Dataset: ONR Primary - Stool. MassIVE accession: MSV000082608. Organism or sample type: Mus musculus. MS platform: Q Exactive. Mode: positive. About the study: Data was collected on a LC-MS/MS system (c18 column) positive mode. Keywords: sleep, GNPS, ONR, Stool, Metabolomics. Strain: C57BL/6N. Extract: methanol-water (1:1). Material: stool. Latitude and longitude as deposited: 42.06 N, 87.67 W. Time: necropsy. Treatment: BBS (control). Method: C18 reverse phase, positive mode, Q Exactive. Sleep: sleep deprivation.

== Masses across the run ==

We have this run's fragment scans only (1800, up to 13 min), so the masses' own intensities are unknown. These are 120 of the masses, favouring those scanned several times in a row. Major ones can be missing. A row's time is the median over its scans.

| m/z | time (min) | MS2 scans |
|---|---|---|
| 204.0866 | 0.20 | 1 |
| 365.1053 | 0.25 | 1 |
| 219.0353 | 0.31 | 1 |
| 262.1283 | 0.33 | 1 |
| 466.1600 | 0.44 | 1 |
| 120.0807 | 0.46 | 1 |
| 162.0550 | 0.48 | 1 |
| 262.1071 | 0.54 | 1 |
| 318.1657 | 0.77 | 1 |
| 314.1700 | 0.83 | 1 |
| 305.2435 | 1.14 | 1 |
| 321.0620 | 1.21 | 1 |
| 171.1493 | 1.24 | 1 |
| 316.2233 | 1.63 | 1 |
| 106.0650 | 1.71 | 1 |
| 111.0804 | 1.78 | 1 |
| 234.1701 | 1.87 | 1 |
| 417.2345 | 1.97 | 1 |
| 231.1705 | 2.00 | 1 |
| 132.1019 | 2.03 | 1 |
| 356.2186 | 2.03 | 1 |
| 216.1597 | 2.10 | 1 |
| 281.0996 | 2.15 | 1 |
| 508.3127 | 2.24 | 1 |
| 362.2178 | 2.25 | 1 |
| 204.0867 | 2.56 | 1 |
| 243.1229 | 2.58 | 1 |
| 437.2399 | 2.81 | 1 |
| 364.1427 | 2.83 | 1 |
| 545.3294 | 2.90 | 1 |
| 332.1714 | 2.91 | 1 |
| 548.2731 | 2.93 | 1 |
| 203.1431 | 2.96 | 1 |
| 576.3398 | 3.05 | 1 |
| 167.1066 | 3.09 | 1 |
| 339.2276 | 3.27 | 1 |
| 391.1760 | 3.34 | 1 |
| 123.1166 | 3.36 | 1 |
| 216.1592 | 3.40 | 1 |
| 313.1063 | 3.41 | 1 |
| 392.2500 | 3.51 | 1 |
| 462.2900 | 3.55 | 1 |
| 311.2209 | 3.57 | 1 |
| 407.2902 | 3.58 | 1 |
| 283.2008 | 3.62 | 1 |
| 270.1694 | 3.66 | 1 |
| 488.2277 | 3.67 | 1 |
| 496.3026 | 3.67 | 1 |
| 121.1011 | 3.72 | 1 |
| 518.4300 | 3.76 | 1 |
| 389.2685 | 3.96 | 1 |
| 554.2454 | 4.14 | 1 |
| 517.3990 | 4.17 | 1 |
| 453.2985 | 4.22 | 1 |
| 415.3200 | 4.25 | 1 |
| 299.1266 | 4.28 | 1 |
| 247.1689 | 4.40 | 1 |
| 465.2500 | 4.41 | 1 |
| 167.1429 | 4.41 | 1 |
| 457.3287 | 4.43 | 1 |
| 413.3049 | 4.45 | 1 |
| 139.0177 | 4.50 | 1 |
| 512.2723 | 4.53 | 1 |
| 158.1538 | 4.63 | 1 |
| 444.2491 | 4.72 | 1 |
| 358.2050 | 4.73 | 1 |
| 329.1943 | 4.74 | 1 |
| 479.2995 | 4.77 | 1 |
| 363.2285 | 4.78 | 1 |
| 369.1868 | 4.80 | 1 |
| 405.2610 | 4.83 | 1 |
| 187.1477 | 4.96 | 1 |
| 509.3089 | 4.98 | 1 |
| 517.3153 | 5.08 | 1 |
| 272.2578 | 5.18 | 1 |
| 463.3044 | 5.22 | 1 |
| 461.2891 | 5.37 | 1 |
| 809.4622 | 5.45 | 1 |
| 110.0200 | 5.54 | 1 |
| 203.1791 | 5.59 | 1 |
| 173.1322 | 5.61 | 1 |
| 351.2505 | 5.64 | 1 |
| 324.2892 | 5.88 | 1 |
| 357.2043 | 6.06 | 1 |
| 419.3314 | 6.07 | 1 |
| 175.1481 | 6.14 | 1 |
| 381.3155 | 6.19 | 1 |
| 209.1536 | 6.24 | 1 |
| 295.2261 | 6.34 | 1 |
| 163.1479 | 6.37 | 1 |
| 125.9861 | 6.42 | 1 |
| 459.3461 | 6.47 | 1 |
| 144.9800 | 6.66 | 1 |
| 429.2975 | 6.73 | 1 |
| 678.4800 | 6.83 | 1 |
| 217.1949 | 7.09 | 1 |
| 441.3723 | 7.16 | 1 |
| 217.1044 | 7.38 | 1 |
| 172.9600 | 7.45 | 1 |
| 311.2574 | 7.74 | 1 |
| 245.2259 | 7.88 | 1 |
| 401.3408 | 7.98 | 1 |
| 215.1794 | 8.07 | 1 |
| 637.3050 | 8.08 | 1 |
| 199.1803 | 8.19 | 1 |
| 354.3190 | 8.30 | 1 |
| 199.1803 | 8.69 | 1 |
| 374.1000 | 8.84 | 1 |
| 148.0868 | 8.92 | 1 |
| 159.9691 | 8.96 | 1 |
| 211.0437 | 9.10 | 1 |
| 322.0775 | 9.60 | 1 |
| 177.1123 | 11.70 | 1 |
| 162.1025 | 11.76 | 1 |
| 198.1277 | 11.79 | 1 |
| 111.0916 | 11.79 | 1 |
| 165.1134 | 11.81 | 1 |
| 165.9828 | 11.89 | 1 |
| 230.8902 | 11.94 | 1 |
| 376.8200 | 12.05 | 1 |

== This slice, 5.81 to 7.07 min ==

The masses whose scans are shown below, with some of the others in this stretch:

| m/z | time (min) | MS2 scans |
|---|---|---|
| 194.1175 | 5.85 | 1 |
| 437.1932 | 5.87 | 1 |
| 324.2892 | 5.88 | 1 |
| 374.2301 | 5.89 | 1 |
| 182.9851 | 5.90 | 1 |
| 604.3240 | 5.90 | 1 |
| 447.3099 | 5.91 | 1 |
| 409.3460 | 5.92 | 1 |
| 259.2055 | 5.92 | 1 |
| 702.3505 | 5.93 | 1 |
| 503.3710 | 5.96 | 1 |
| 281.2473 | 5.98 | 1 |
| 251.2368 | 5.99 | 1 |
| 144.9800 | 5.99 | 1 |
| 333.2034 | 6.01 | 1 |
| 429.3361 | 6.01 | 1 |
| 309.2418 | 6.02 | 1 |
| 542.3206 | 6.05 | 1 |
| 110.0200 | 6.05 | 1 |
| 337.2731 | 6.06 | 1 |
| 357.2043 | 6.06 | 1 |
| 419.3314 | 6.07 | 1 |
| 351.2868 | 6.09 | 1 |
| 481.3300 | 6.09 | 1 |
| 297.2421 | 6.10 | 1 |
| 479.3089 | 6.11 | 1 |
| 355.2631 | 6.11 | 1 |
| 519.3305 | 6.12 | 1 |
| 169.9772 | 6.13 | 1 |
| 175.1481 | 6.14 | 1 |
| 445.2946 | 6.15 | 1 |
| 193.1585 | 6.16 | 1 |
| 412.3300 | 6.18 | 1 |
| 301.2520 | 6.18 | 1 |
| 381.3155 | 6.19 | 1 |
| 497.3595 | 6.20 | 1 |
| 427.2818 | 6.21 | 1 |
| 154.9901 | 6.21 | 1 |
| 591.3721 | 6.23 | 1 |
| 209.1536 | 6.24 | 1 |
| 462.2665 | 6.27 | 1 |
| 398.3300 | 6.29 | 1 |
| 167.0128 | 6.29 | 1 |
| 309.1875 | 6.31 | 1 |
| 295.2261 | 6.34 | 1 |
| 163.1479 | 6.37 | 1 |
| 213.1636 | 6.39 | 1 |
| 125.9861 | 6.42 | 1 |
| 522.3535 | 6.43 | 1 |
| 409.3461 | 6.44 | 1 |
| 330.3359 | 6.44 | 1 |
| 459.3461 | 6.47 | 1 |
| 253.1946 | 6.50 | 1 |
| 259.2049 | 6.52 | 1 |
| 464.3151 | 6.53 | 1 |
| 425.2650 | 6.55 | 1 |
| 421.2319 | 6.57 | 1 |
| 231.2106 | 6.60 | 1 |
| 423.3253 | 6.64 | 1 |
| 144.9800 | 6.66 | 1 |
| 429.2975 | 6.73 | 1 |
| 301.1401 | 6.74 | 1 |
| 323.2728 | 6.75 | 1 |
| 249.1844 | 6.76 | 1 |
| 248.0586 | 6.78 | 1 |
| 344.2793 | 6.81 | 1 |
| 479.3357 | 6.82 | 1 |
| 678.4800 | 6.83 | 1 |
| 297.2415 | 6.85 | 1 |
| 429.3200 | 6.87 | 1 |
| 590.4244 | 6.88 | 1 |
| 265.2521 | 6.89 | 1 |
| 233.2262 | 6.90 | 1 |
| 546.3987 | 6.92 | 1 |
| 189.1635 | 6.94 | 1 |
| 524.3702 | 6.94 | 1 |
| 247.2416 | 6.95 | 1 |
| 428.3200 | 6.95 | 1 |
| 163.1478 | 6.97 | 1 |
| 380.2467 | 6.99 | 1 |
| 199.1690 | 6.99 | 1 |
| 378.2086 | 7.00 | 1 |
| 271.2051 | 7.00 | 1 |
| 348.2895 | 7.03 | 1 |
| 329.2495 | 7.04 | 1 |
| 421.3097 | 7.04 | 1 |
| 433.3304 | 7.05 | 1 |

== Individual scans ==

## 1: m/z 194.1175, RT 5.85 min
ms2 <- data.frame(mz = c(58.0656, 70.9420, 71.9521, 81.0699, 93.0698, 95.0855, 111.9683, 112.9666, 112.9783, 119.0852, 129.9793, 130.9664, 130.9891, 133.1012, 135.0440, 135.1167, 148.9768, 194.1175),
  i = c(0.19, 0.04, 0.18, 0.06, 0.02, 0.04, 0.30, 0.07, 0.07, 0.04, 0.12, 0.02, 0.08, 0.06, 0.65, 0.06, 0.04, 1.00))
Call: C11H16NO2+; most likely C11H16NO2 as [M]+. No structure assigned. Confidence 0.78.
Peak assignments: 194.1175 = precursor; 135.1167 = C10H15+ loss of CHNO2; 135.0440 = C8H7O2+ loss of C3H9N; 133.1012 = C10H13+ loss of CH3NO2; 119.0852 = C9H11+ loss of C2H5NO2; 95.0855 = C7H11+ loss of C4H5NO2; 81.0699 = C6H9+ loss of C5H7NO2; 58.0656 = C3H8N+ loss of C8H8O2
Structure candidates for C11H16NO2 [M]+, most likely first: (4-carboxyphenyl)methyl-trimethylazanium, C[N+](C)(C)Cc1ccc(C(=O)O)cc1 (0.48); (3-carboxyphenyl)methyl-trimethylazanium, C[N+](C)(C)Cc1cccc(C(=O)O)c1 (0.03); not listed (0.49)

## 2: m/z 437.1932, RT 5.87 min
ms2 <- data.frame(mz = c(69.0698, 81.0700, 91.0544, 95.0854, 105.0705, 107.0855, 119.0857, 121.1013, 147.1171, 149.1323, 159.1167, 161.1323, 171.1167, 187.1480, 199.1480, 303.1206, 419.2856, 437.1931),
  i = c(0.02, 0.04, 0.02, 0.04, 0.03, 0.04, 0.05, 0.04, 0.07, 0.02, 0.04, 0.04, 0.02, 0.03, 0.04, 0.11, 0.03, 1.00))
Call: Tentative composition C24H30NaO6+. Confidence 0.65.
Peak assignments: 437.1931 = precursor; 303.1206 = C15H20NaO5+ loss of C9H10O; 199.1480 = C15H19+; 187.1480 = C14H19+; 171.1167 = C13H15+; 161.1323 = C12H17+; 159.1167 = C12H15+; 149.1323 = C11H17+; 147.1171 = C11H15+; 121.1013 = C9H13+; 119.0857 = C9H11+; 107.0855 = C8H11+; 105.0705 = C8H9+; 95.0854 = C7H11+; 91.0544 = C7H7+; 81.0700 = C6H9+; 69.0698 = C5H9+

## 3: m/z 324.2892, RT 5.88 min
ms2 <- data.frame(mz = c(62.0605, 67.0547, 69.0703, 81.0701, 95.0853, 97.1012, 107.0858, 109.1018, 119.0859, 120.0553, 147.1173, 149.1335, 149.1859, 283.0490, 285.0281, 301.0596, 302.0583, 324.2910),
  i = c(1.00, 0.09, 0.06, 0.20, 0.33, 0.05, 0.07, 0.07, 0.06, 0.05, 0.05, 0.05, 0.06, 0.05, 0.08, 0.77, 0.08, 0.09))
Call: N-acylethanolamine; NAE 18:2; C20H37NO2; [M+H]+.
Peak assignments: 324.2910 = precursor; 147.1173 = C11H15+; 119.0859 = C9H11+; 109.1018 = C8H13+; 107.0858 = C8H11+; 97.1012 = C7H13+; 95.0853 = C7H11+; 81.0701 = C6H9+; 69.0703 = C5H9+; 67.0547 = C5H7+; 62.0605 = C2H8NO+

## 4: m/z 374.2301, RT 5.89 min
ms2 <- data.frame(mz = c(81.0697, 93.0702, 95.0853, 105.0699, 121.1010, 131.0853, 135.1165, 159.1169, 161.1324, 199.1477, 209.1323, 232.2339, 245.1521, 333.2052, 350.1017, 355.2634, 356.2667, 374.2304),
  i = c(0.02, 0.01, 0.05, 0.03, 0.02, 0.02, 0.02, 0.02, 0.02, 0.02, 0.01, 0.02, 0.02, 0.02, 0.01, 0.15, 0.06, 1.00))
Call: Composition C20H33NNaO4+; not identified further. Another ion of the same compound would help confirm this. Confidence 0.97.
Peak assignments: 374.2304 = precursor; 333.2052 = C20H29O4+; 245.1521 = C14H22NaO2+ loss of C6H11NO2; 199.1477 = C15H19+; 161.1324 = C12H17+; 159.1169 = C12H15+; 135.1165 = C10H15+; 131.0853 = C10H11+; 121.1010 = C9H13+; 105.0699 = C8H9+; 95.0853 = C7H11+; 93.0702 = C7H9+; 81.0697 = C6H9+

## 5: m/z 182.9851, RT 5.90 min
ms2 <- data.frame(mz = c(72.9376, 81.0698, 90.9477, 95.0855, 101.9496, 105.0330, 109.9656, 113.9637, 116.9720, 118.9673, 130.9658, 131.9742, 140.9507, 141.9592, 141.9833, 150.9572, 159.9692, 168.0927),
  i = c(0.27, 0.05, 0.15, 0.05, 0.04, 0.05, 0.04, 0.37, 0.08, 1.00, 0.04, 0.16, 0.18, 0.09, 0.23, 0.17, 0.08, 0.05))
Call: Reads as inorganic or metal-containing ion. Confidence 0.80.

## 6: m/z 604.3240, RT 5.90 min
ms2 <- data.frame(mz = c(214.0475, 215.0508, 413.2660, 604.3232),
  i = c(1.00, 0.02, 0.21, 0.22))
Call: Tentative composition C34H47NNaO7+. Confidence 0.64.
Peak assignments: 604.3232 = precursor; 413.2660 = C24H38NaO4+ loss of C10H9NO3; 214.0475 = C10H9NNaO3+
Structure candidates for C34H47NO7 [M+Na]+, most likely first: CC(CCC(=O)O)C1CCC2C3C(O)CC4CC(OC(=O)CC5C(=O)Nc6ccccc65)CCC4(C)C3CC(O)C12C (in silico) (0.23); not listed (0.77)

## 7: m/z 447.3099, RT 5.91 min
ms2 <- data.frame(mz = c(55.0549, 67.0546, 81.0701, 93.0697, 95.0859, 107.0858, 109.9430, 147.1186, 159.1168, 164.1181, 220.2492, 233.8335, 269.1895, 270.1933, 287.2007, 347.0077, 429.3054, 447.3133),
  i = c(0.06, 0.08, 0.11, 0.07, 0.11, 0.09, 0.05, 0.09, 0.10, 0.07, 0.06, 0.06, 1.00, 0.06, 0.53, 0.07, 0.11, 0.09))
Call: C27H43O5+; most likely C27H42O5 as [M+H]+. No structure assigned. Confidence 0.75. Class: Steroids and steroid derivatives.
Peak assignments: 447.3133 = precursor; 287.2007 = C19H27O2+ loss of C8H16O3; 269.1895 = C19H25O+ loss of C8H18O4; 159.1168 = C12H15+; 107.0858 = C8H11+; 95.0859 = C7H11+; 93.0697 = C7H9+; 81.0701 = C6H9+; 67.0546 = C5H7+; 55.0549 = C4H7+

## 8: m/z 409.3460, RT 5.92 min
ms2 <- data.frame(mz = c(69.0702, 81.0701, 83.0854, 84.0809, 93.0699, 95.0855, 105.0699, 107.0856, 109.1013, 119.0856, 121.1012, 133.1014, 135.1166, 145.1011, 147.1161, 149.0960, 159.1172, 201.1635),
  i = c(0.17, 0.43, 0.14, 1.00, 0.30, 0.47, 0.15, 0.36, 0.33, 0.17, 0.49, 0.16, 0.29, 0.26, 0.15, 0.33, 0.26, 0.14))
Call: Small ions: 159.1172 C12H15+, 149.0960 C10H13O+, 147.1161 C11H15+, 145.1011 C11H13+, 135.1166 C10H15+, 133.1014 C10H13+, 121.1012 C9H13+, 119.0856 C9H11+, 109.1013 C8H13+, 107.0856 C8H11+, 105.0699 C8H9+, 95.0855 C7H11+, 93.0699 C7H9+, 84.0809 C5H10N+, 83.0854 C6H11+, 81.0701 C6H9+, 69.0702 C5H9+. Commonly read as 84.0809 (lysine or pipecolate immonium), though other structures fit.

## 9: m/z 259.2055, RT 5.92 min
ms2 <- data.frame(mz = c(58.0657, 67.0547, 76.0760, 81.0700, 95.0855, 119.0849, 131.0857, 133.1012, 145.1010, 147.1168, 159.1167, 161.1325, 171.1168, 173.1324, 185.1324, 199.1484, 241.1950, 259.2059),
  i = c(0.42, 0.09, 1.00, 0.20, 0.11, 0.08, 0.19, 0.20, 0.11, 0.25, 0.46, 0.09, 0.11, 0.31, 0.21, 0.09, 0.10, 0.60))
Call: Composition C18H27O+; not identified further. Confidence 0.99.
Peak assignments: 259.2059 = precursor; 241.1950 = C18H25+ loss of H2O; 199.1484 = C15H19+ loss of C3H8O; 185.1324 = C14H17+ loss of C4H10O; 173.1324 = C13H17+ loss of C5H10O; 171.1168 = C13H15+ loss of C5H12O; 161.1325 = C12H17+ loss of C6H10O; 159.1167 = C12H15+ loss of C6H12O; 147.1168 = C11H15+ loss of C7H12O; 145.1010 = C11H13+ loss of C7H14O; 133.1012 = C10H13+ loss of C8H14O; 131.0857 = C10H11+ loss of C8H16O; 119.0849 = C9H11+ loss of C9H16O; 95.0855 = C7H11+ loss of C11H16O; 81.0700 = C6H9+ loss of C12H18O; 67.0547 = C5H7+ loss of C13H20O
Structure candidates for C18H26O [M+H]+, most likely first: CC(C)c1ccc2c(c1)CCC1C(O)CCCC21C (0.28); Cc1ccc2c(c1)CCC1C(C)(CO)CCCC21C (0.07); not listed (0.65)

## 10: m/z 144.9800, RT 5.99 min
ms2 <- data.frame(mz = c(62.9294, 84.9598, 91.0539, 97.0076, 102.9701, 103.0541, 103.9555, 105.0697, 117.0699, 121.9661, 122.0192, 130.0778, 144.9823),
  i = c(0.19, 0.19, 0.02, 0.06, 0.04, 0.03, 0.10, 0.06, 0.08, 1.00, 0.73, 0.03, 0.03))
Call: Reads as inorganic or metal-containing ion. Confidence 0.80.

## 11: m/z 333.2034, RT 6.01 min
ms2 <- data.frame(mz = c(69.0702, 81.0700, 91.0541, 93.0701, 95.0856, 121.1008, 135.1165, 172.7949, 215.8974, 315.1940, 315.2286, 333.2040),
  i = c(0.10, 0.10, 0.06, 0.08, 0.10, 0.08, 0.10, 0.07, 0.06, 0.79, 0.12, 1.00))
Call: Tentative composition C18H30NaO4+. Confidence 0.88.
Peak assignments: 333.2040 = precursor; 315.1940 = C18H28NaO3+ loss of H2O; 135.1165 = C10H15+ loss of C8H15NaO4; 121.1008 = C9H13+; 95.0856 = C7H11+; 93.0701 = C7H9+; 91.0541 = C7H7+; 81.0700 = C6H9+; 69.0702 = C5H9+

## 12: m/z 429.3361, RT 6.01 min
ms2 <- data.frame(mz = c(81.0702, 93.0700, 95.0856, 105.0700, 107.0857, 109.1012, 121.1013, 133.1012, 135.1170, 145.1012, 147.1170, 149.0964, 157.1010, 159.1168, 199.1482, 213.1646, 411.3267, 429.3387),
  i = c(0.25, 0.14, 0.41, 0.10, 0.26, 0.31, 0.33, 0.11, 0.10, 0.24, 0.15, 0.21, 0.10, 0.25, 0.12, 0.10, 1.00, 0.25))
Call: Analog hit: ChenoDeoxyCholic acid | CC(CCC(=O)O)C1CCC2C3C(O)CC4CC(O)CCC4(C)C3CCC12C | [M+H-H2O]+ | delta +54.0470 | +C4H6. Ion formula C28H45O3+. Treat the relationship as a lead only.
Peak assignments: 429.3387 = precursor; 411.3267 = C28H43O2+ loss of H2O; 213.1646 = C16H21+; 199.1482 = C15H19+; 159.1168 = C12H15+; 157.1010 = C12H13+; 147.1170 = C11H15+; 145.1012 = C11H13+; 135.1170 = C10H15+; 133.1012 = C10H13+; 121.1013 = C9H13+; 109.1012 = C8H13+; 107.0857 = C8H11+; 105.0700 = C8H9+; 95.0856 = C7H11+; 93.0700 = C7H9+; 81.0702 = C6H9+

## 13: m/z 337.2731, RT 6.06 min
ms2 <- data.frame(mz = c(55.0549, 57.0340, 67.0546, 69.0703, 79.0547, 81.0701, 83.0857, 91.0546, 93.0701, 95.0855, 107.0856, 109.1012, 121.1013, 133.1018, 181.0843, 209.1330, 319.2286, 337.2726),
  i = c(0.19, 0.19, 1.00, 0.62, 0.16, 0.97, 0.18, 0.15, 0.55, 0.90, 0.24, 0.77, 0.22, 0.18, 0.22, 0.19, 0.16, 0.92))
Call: Tentatively the lipid MG 18:2 (C21H38O4, [M+H-H2O]+). Confidence 0.53.
Peak assignments: 337.2726 = precursor; 133.1018 = C10H13+; 121.1013 = C9H13+; 109.1012 = C8H13+; 107.0856 = C8H11+; 95.0855 = C7H11+; 93.0701 = C7H9+; 91.0546 = C7H7+; 83.0857 = C6H11+; 81.0701 = C6H9+; 79.0547 = C6H7+; 69.0703 = C5H9+; 67.0546 = C5H7+; 57.0340 = C3H5O+; 55.0549 = C4H7+

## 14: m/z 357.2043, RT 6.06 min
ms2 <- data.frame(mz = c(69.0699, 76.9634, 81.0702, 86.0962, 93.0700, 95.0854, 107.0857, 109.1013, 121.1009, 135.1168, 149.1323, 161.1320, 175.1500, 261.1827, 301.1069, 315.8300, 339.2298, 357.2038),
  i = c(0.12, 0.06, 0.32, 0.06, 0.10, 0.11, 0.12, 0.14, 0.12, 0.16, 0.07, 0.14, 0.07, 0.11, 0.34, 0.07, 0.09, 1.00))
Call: Small ions: 161.1320 C12H17+, 149.1323 C11H17+, 135.1168 C10H15+, 121.1009 C9H13+, 109.1013 C8H13+, 107.0857 C8H11+, 95.0854 C7H11+, 93.0700 C7H9+, 86.0962 C5H12N+, 81.0702 C6H9+, 69.0699 C5H9+. Commonly read as 86.0962 (leucine or isoleucine immonium), though other structures fit.

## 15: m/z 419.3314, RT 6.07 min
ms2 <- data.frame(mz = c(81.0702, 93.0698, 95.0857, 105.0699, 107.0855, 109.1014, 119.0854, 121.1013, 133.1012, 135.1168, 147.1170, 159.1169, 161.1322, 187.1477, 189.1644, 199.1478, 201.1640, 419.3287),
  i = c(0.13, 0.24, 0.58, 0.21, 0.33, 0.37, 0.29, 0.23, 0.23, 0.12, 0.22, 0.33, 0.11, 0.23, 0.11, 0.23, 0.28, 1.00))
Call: Tentative composition C30H43O+. Confidence 0.76.
Peak assignments: 419.3287 = precursor; 201.1640 = C15H21+; 199.1478 = C15H19+; 189.1644 = C14H21+; 187.1477 = C14H19+; 161.1322 = C12H17+; 159.1169 = C12H15+; 147.1170 = C11H15+; 135.1168 = C10H15+; 133.1012 = C10H13+; 121.1013 = C9H13+; 119.0854 = C9H11+; 109.1014 = C8H13+; 107.0855 = C8H11+; 105.0699 = C8H9+; 95.0857 = C7H11+; 93.0698 = C7H9+; 81.0702 = C6H9+

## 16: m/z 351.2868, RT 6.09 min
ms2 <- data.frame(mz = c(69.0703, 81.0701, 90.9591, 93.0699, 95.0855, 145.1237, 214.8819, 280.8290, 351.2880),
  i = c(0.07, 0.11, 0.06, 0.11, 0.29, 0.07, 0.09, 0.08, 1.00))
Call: Tentative composition C20H40NaO3+. Confidence 0.62.
Peak assignments: 351.2880 = precursor; 95.0855 = C7H11+; 93.0699 = C7H9+; 81.0701 = C6H9+; 69.0703 = C5H9+
Structure candidates for C20H40O3 [M+Na]+, most likely first: Glycol stearate, CCCCCCCCCCCCCCCCCC(=O)OCCO (0.42); not listed (0.58)

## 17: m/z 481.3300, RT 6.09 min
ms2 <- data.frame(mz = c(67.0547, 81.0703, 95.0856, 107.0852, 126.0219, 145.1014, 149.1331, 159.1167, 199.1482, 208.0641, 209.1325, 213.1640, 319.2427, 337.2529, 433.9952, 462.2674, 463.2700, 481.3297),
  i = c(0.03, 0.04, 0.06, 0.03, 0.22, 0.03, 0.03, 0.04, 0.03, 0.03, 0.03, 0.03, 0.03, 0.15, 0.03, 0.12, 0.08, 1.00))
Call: Small ions: 159.1167 C12H15+, 149.1331 C11H17+, 145.1014 C11H13+, 107.0852 C8H11+, 95.0856 C7H11+, 81.0703 C6H9+, 67.0547 C5H7+.

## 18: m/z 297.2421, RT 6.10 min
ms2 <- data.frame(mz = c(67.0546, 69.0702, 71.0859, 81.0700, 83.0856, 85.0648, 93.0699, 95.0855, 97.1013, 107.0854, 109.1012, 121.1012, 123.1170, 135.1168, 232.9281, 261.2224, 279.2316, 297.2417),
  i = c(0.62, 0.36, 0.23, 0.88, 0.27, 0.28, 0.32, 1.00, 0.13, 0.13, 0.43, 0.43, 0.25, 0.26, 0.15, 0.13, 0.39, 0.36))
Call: Tentatively the lipid FA 18:1;O2 (C18H34O4, [M+H-H2O]+). Confidence 0.54.
Peak assignments: 297.2417 = precursor; 279.2316 = C18H31O2+ loss of H2O; 261.2224 = C18H29O+ loss of 2 H2O; 135.1168 = C10H15+ loss of C8H18O3; 123.1170 = C9H15+ loss of C9H18O3; 121.1012 = C9H13+ loss of C9H20O3; 109.1012 = C8H13+ loss of C10H20O3; 107.0854 = C8H11+ loss of C10H22O3; 97.1013 = C7H13+; 95.0855 = C7H11+; 93.0699 = C7H9+; 85.0648 = C5H9O+; 83.0856 = C6H11+; 81.0700 = C6H9+; 71.0859 = C5H11+; 69.0702 = C5H9+; 67.0546 = C5H7+

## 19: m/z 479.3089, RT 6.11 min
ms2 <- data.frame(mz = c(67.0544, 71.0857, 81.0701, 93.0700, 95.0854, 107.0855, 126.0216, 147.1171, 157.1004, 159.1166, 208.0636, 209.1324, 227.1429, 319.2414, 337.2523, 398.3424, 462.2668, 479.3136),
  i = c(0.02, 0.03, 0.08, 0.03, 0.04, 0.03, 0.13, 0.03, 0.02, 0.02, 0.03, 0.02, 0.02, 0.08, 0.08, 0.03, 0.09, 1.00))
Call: Small ions: 159.1166 C12H15+, 157.1004 C12H13+, 147.1171 C11H15+, 107.0855 C8H11+, 95.0854 C7H11+, 93.0700 C7H9+, 81.0701 C6H9+, 71.0857 C5H11+, 67.0544 C5H7+.

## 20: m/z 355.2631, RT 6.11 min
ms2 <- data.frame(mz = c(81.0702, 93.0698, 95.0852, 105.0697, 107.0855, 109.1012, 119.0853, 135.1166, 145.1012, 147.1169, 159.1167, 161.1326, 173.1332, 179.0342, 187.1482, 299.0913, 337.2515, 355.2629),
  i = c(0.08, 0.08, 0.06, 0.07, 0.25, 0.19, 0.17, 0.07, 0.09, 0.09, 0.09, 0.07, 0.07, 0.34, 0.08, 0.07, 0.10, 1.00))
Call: Composition C24H35O2+; not identified further. Confidence 1.00.
Peak assignments: 355.2629 = precursor; 337.2515 = C24H33O+ loss of H2O; 187.1482 = C14H19+ loss of C10H16O2; 173.1332 = C13H17+ loss of C11H18O2; 161.1326 = C12H17+ loss of C12H18O2; 159.1167 = C12H15+ loss of C12H20O2; 147.1169 = C11H15+; 145.1012 = C11H13+; 135.1166 = C10H15+; 119.0853 = C9H11+; 109.1012 = C8H13+; 107.0855 = C8H11+; 105.0697 = C8H9+; 95.0852 = C7H11+; 93.0698 = C7H9+; 81.0702 = C6H9+

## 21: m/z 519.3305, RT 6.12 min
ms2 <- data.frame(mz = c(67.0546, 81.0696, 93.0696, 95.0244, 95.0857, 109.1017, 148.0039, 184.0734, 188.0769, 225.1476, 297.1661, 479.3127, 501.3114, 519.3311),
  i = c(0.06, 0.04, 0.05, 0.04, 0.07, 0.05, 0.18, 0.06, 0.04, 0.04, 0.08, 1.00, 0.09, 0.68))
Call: Small ions: 109.1017 C8H13+, 95.0857 C7H11+, 93.0696 C7H9+, 67.0546 C5H7+.

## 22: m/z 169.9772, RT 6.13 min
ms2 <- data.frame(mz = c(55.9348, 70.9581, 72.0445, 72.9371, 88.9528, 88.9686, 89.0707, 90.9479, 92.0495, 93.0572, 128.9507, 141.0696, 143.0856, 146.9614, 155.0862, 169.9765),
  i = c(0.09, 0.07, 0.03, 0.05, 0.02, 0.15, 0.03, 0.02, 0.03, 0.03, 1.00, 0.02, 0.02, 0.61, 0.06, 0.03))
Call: Reads as inorganic or metal-containing ion. Confidence 0.80.

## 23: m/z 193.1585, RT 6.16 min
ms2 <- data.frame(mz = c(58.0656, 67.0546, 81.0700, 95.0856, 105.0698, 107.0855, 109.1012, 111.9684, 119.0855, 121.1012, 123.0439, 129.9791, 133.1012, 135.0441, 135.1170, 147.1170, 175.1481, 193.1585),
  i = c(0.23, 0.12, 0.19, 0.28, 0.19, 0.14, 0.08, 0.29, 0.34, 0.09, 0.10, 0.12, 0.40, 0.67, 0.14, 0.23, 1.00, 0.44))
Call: C13H21O+; most likely C13H20O as [M+H]+. No structure assigned. Confidence 0.79.
Peak assignments: 193.1585 = precursor; 175.1481 = C13H19+ loss of H2O; 147.1170 = C11H15+ loss of C2H6O; 135.1170 = C10H15+ loss of C3H6O; 133.1012 = C10H13+ loss of C3H8O; 121.1012 = C9H13+ loss of C4H8O; 119.0855 = C9H11+ loss of C4H10O; 109.1012 = C8H13+ loss of C5H8O; 107.0855 = C8H11+ loss of C5H10O; 105.0698 = C8H9+ loss of C5H12O; 95.0856 = C7H11+ loss of C6H10O; 81.0700 = C6H9+ loss of C7H12O; 67.0546 = C5H7+ loss of C8H14O

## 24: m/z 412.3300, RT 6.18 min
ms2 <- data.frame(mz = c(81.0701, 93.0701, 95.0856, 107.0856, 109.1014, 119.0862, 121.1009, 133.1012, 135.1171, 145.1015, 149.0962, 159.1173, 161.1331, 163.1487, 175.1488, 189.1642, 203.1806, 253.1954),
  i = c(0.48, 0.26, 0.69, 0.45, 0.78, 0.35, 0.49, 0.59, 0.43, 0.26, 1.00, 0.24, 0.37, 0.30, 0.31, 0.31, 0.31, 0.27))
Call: Small ions: 163.1487 C12H19+, 161.1331 C12H17+, 159.1173 C12H15+, 149.0962 C10H13O+, 145.1015 C11H13+, 135.1171 C10H15+, 133.1012 C10H13+, 121.1009 C9H13+, 119.0862 C9H11+, 109.1014 C8H13+, 107.0856 C8H11+, 95.0856 C7H11+, 93.0701 C7H9+, 81.0701 C6H9+.

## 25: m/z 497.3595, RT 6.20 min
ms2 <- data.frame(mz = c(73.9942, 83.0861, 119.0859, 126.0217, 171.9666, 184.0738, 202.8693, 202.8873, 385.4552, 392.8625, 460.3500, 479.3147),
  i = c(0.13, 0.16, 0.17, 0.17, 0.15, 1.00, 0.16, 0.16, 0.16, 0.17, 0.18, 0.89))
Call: Small ions: 119.0859 C9H11+, 83.0861 C6H11+.

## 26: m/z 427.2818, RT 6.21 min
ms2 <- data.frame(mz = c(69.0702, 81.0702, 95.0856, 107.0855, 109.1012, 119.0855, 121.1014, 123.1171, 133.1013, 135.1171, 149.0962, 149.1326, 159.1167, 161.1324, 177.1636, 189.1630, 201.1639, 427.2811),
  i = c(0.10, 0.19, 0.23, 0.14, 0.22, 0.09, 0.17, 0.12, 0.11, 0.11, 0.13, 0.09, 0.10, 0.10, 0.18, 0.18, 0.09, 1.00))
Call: Tentative composition C25H40NaO4+. Confidence 0.50.
Peak assignments: 427.2811 = precursor; 201.1639 = C15H21+; 189.1630 = C14H21+; 177.1636 = C13H21+; 161.1324 = C12H17+; 159.1167 = C12H15+; 149.1326 = C11H17+; 149.0962 = C10H13O+; 135.1171 = C10H15+; 133.1013 = C10H13+; 123.1171 = C9H15+; 121.1014 = C9H13+; 119.0855 = C9H11+; 109.1012 = C8H13+; 107.0855 = C8H11+; 95.0856 = C7H11+; 81.0702 = C6H9+; 69.0702 = C5H9+

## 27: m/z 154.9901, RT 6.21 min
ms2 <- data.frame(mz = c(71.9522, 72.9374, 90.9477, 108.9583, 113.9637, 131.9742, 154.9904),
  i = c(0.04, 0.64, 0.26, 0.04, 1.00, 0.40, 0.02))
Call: Reads as inorganic or metal-containing ion. Confidence 0.80.

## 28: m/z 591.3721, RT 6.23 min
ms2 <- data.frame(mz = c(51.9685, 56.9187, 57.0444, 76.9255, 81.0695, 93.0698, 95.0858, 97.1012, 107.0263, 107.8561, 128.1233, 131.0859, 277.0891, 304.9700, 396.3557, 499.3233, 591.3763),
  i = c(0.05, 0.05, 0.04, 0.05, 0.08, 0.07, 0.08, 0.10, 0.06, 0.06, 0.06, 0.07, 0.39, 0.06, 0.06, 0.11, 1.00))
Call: Small ions: 131.0859 C10H11+, 97.1012 C7H13+, 95.0858 C7H11+, 93.0698 C7H9+, 81.0695 C6H9+, 57.0444 C2H5N2+.

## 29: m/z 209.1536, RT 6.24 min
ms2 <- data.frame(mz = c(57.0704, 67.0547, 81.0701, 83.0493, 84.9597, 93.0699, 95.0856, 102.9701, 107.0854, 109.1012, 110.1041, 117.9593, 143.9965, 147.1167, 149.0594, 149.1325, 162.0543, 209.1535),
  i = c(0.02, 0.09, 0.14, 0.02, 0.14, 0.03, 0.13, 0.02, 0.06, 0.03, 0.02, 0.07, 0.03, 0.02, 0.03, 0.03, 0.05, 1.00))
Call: Composition C13H21O2+; not identified further. Confidence 0.99.
Peak assignments: 209.1535 = precursor; 149.1325 = C11H17+ loss of C2H4O2; 147.1167 = C11H15+ loss of C2H6O2; 109.1012 = C8H13+ loss of C5H8O2; 107.0854 = C8H11+ loss of C5H10O2; 95.0856 = C7H11+ loss of C6H10O2; 93.0699 = C7H9+ loss of C6H12O2; 83.0493 = C5H7O+ loss of C8H14O; 81.0701 = C6H9+ loss of C7H12O2; 67.0547 = C5H7+ loss of C8H14O2; 57.0704 = C4H9+ loss of C9H12O2

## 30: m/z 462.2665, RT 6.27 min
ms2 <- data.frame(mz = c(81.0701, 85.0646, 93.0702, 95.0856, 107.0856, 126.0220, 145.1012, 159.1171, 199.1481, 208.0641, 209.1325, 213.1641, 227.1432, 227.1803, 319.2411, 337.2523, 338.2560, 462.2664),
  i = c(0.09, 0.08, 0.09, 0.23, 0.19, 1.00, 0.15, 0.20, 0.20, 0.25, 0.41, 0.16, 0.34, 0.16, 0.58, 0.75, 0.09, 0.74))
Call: Tentative composition C26H40NO4S+. Confidence 0.64.
Peak assignments: 462.2664 = precursor; 337.2523 = C24H33O+ loss of C2H7NO3S; 319.2411 = C24H31+; 227.1803 = C17H23+; 227.1432 = C16H19O+; 213.1641 = C16H21+; 209.1325 = C16H17+; 208.0641 = C7H14NO4S+; 199.1481 = C15H19+; 159.1171 = C12H15+; 145.1012 = C11H13+; 126.0220 = C2H8NO3S+; 107.0856 = C8H11+; 95.0856 = C7H11+; 93.0702 = C7H9+; 85.0646 = C5H9O+; 81.0701 = C6H9+

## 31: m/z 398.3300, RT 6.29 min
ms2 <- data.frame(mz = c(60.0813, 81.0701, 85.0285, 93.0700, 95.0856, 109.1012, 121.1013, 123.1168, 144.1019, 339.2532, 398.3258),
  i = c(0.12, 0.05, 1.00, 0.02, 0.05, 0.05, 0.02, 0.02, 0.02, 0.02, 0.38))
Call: Small ions: 85.0285 C4H5O2+, 81.0701 C6H9+, 60.0813 C3H10N+. Commonly read as 85.0285 (the acylcarnitine marker), though other structures fit.

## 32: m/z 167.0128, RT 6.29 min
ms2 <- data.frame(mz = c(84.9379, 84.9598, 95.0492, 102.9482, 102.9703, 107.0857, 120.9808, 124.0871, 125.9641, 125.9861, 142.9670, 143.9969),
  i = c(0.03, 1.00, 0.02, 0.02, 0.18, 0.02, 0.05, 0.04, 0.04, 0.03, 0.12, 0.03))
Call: Reads as inorganic or metal-containing ion. Confidence 0.80.

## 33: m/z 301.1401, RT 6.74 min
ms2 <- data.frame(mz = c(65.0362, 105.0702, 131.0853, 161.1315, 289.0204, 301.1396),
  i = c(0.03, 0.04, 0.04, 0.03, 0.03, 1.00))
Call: Composition C16H22NaO4+; not identified further. Confidence 0.93.
Peak assignments: 301.1396 = precursor; 161.1315 = C12H17+ loss of C4H5NaO4; 131.0853 = C10H11+ loss of C6H11NaO4; 105.0702 = C8H9+ loss of C8H13NaO4

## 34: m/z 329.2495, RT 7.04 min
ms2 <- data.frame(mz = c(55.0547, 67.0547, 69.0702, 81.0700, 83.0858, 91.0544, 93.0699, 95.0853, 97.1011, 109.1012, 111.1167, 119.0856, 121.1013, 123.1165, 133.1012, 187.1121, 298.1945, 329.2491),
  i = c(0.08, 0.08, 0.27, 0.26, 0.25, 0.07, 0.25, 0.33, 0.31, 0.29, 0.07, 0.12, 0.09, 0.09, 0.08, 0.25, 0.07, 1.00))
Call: Small ions: 123.1165 C9H15+, 121.1013 C9H13+, 119.0856 C9H11+, 111.1167 C8H15+, 109.1012 C8H13+, 97.1011 C7H13+, 95.0853 C7H11+, 93.0699 C7H9+, 91.0544 C7H7+, 83.0858 C6H11+, 81.0700 C6H9+, 69.0702 C5H9+, 67.0547 C5H7+, 55.0547 C4H7+. Commonly read as 91.0544 (benzyl or tropylium), though other structures fit.

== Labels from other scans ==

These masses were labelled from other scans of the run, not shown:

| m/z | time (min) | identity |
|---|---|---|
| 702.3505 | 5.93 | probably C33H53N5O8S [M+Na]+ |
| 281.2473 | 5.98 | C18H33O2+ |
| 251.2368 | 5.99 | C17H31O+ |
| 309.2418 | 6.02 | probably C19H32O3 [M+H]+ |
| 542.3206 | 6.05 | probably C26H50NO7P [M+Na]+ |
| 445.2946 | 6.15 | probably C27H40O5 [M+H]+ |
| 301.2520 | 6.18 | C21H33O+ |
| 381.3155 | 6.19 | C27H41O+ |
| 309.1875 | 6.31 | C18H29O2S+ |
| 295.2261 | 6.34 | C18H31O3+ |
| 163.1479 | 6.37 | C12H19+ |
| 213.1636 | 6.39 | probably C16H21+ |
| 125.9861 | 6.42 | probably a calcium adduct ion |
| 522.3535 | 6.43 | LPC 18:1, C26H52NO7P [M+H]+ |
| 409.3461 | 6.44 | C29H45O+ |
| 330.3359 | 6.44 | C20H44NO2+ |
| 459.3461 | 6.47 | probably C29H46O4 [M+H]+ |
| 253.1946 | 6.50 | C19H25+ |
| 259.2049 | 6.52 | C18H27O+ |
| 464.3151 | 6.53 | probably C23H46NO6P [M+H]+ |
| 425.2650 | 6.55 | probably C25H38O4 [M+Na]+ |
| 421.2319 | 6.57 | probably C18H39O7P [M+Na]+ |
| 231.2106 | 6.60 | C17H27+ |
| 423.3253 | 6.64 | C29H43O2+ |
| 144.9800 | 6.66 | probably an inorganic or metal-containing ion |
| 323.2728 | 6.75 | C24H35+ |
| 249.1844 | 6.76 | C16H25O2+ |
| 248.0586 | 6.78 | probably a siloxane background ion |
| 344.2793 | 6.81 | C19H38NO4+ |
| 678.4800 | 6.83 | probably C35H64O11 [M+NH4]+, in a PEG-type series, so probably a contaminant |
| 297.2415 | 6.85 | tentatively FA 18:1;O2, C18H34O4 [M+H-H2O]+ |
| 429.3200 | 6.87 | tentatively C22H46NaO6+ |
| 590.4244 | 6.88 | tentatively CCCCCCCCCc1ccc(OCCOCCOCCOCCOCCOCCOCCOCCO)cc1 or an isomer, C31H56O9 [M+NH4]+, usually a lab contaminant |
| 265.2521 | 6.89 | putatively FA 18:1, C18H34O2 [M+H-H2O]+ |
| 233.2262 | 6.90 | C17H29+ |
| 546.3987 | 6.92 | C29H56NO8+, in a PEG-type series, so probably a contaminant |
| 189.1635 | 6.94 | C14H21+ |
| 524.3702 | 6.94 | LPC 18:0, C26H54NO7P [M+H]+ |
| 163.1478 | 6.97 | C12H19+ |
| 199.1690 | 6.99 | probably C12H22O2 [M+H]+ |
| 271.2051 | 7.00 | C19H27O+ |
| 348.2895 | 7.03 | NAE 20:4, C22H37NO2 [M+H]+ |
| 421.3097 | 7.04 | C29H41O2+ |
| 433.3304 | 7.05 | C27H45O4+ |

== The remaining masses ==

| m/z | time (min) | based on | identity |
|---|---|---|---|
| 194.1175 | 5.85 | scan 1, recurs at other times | probably C11H16NO2 [M]+ (perhaps background, or a peak's tail) |
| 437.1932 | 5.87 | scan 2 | tentatively C24H30NaO6+ |
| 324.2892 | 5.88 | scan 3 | NAE 18:2, C20H37NO2 [M+H]+ |
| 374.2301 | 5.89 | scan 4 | probably C20H33NNaO4+ |
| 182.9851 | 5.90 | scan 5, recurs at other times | probably an inorganic or metal-containing ion (perhaps background, or a peak's tail) |
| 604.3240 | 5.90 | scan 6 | tentatively C34H47NNaO7+ |
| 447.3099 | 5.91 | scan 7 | probably C27H42O5 [M+H]+ |
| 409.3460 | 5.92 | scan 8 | no label |
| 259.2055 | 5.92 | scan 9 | C18H27O+ |
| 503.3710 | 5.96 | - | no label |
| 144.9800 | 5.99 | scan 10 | probably an inorganic or metal-containing ion |
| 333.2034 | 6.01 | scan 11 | tentatively C18H30NaO4+ |
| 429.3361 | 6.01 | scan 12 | C28H45O3+ |
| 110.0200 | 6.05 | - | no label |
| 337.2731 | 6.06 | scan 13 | tentatively MG 18:2, C21H38O4 [M+H-H2O]+ |
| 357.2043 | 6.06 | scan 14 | no label |
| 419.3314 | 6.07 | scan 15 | tentatively C30H43O+ |
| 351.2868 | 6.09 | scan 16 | tentatively C20H40NaO3+ |
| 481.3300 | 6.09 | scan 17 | no label |
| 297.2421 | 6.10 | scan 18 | tentatively FA 18:1;O2, C18H34O4 [M+H-H2O]+ |
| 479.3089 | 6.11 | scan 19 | no label |
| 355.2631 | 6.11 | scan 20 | C24H35O2+ |
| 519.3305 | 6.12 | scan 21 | no label |
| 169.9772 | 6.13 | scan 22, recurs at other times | probably an inorganic or metal-containing ion (perhaps background, or a peak's tail) |
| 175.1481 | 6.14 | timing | probably [M+H-H2O]+ of the molecule that gives 193.1585 (C13H20O) |
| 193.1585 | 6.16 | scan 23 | probably C13H20O [M+H]+ |
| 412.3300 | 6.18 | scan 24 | no label |
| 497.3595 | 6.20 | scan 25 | no label |
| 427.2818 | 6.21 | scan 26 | tentatively C25H40NaO4+ |
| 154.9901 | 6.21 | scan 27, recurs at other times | probably an inorganic or metal-containing ion (perhaps background, or a peak's tail) |
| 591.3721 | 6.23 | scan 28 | no label |
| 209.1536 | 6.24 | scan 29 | C13H21O2+ |
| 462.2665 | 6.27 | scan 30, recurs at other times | tentatively C26H40NO4S+ (perhaps background, or a peak's tail) |
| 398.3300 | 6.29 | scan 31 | no label |
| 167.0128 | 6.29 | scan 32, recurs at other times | probably an inorganic or metal-containing ion (perhaps background, or a peak's tail) |
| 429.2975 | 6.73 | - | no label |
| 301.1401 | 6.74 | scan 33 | C16H22NaO4+ |
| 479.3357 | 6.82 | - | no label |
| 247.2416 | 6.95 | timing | probably [M+H-2H2O]+ of the molecule that gives 265.2521 (putatively FA 18:1) |
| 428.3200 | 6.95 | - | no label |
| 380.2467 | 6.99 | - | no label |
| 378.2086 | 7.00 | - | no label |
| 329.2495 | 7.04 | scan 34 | no label |

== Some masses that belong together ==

- At 6.16 min, 2 masses probably come from one molecule, C13H20O: 193.1585 [M+H]+ and 175.1481 [M+H-H2O]+.
- At 6.89 min, 2 masses probably come from one molecule, putatively FA 18:1 (C18H34O2): 265.2521 [M+H-H2O]+ and 247.2416 [M+H-2H2O]+.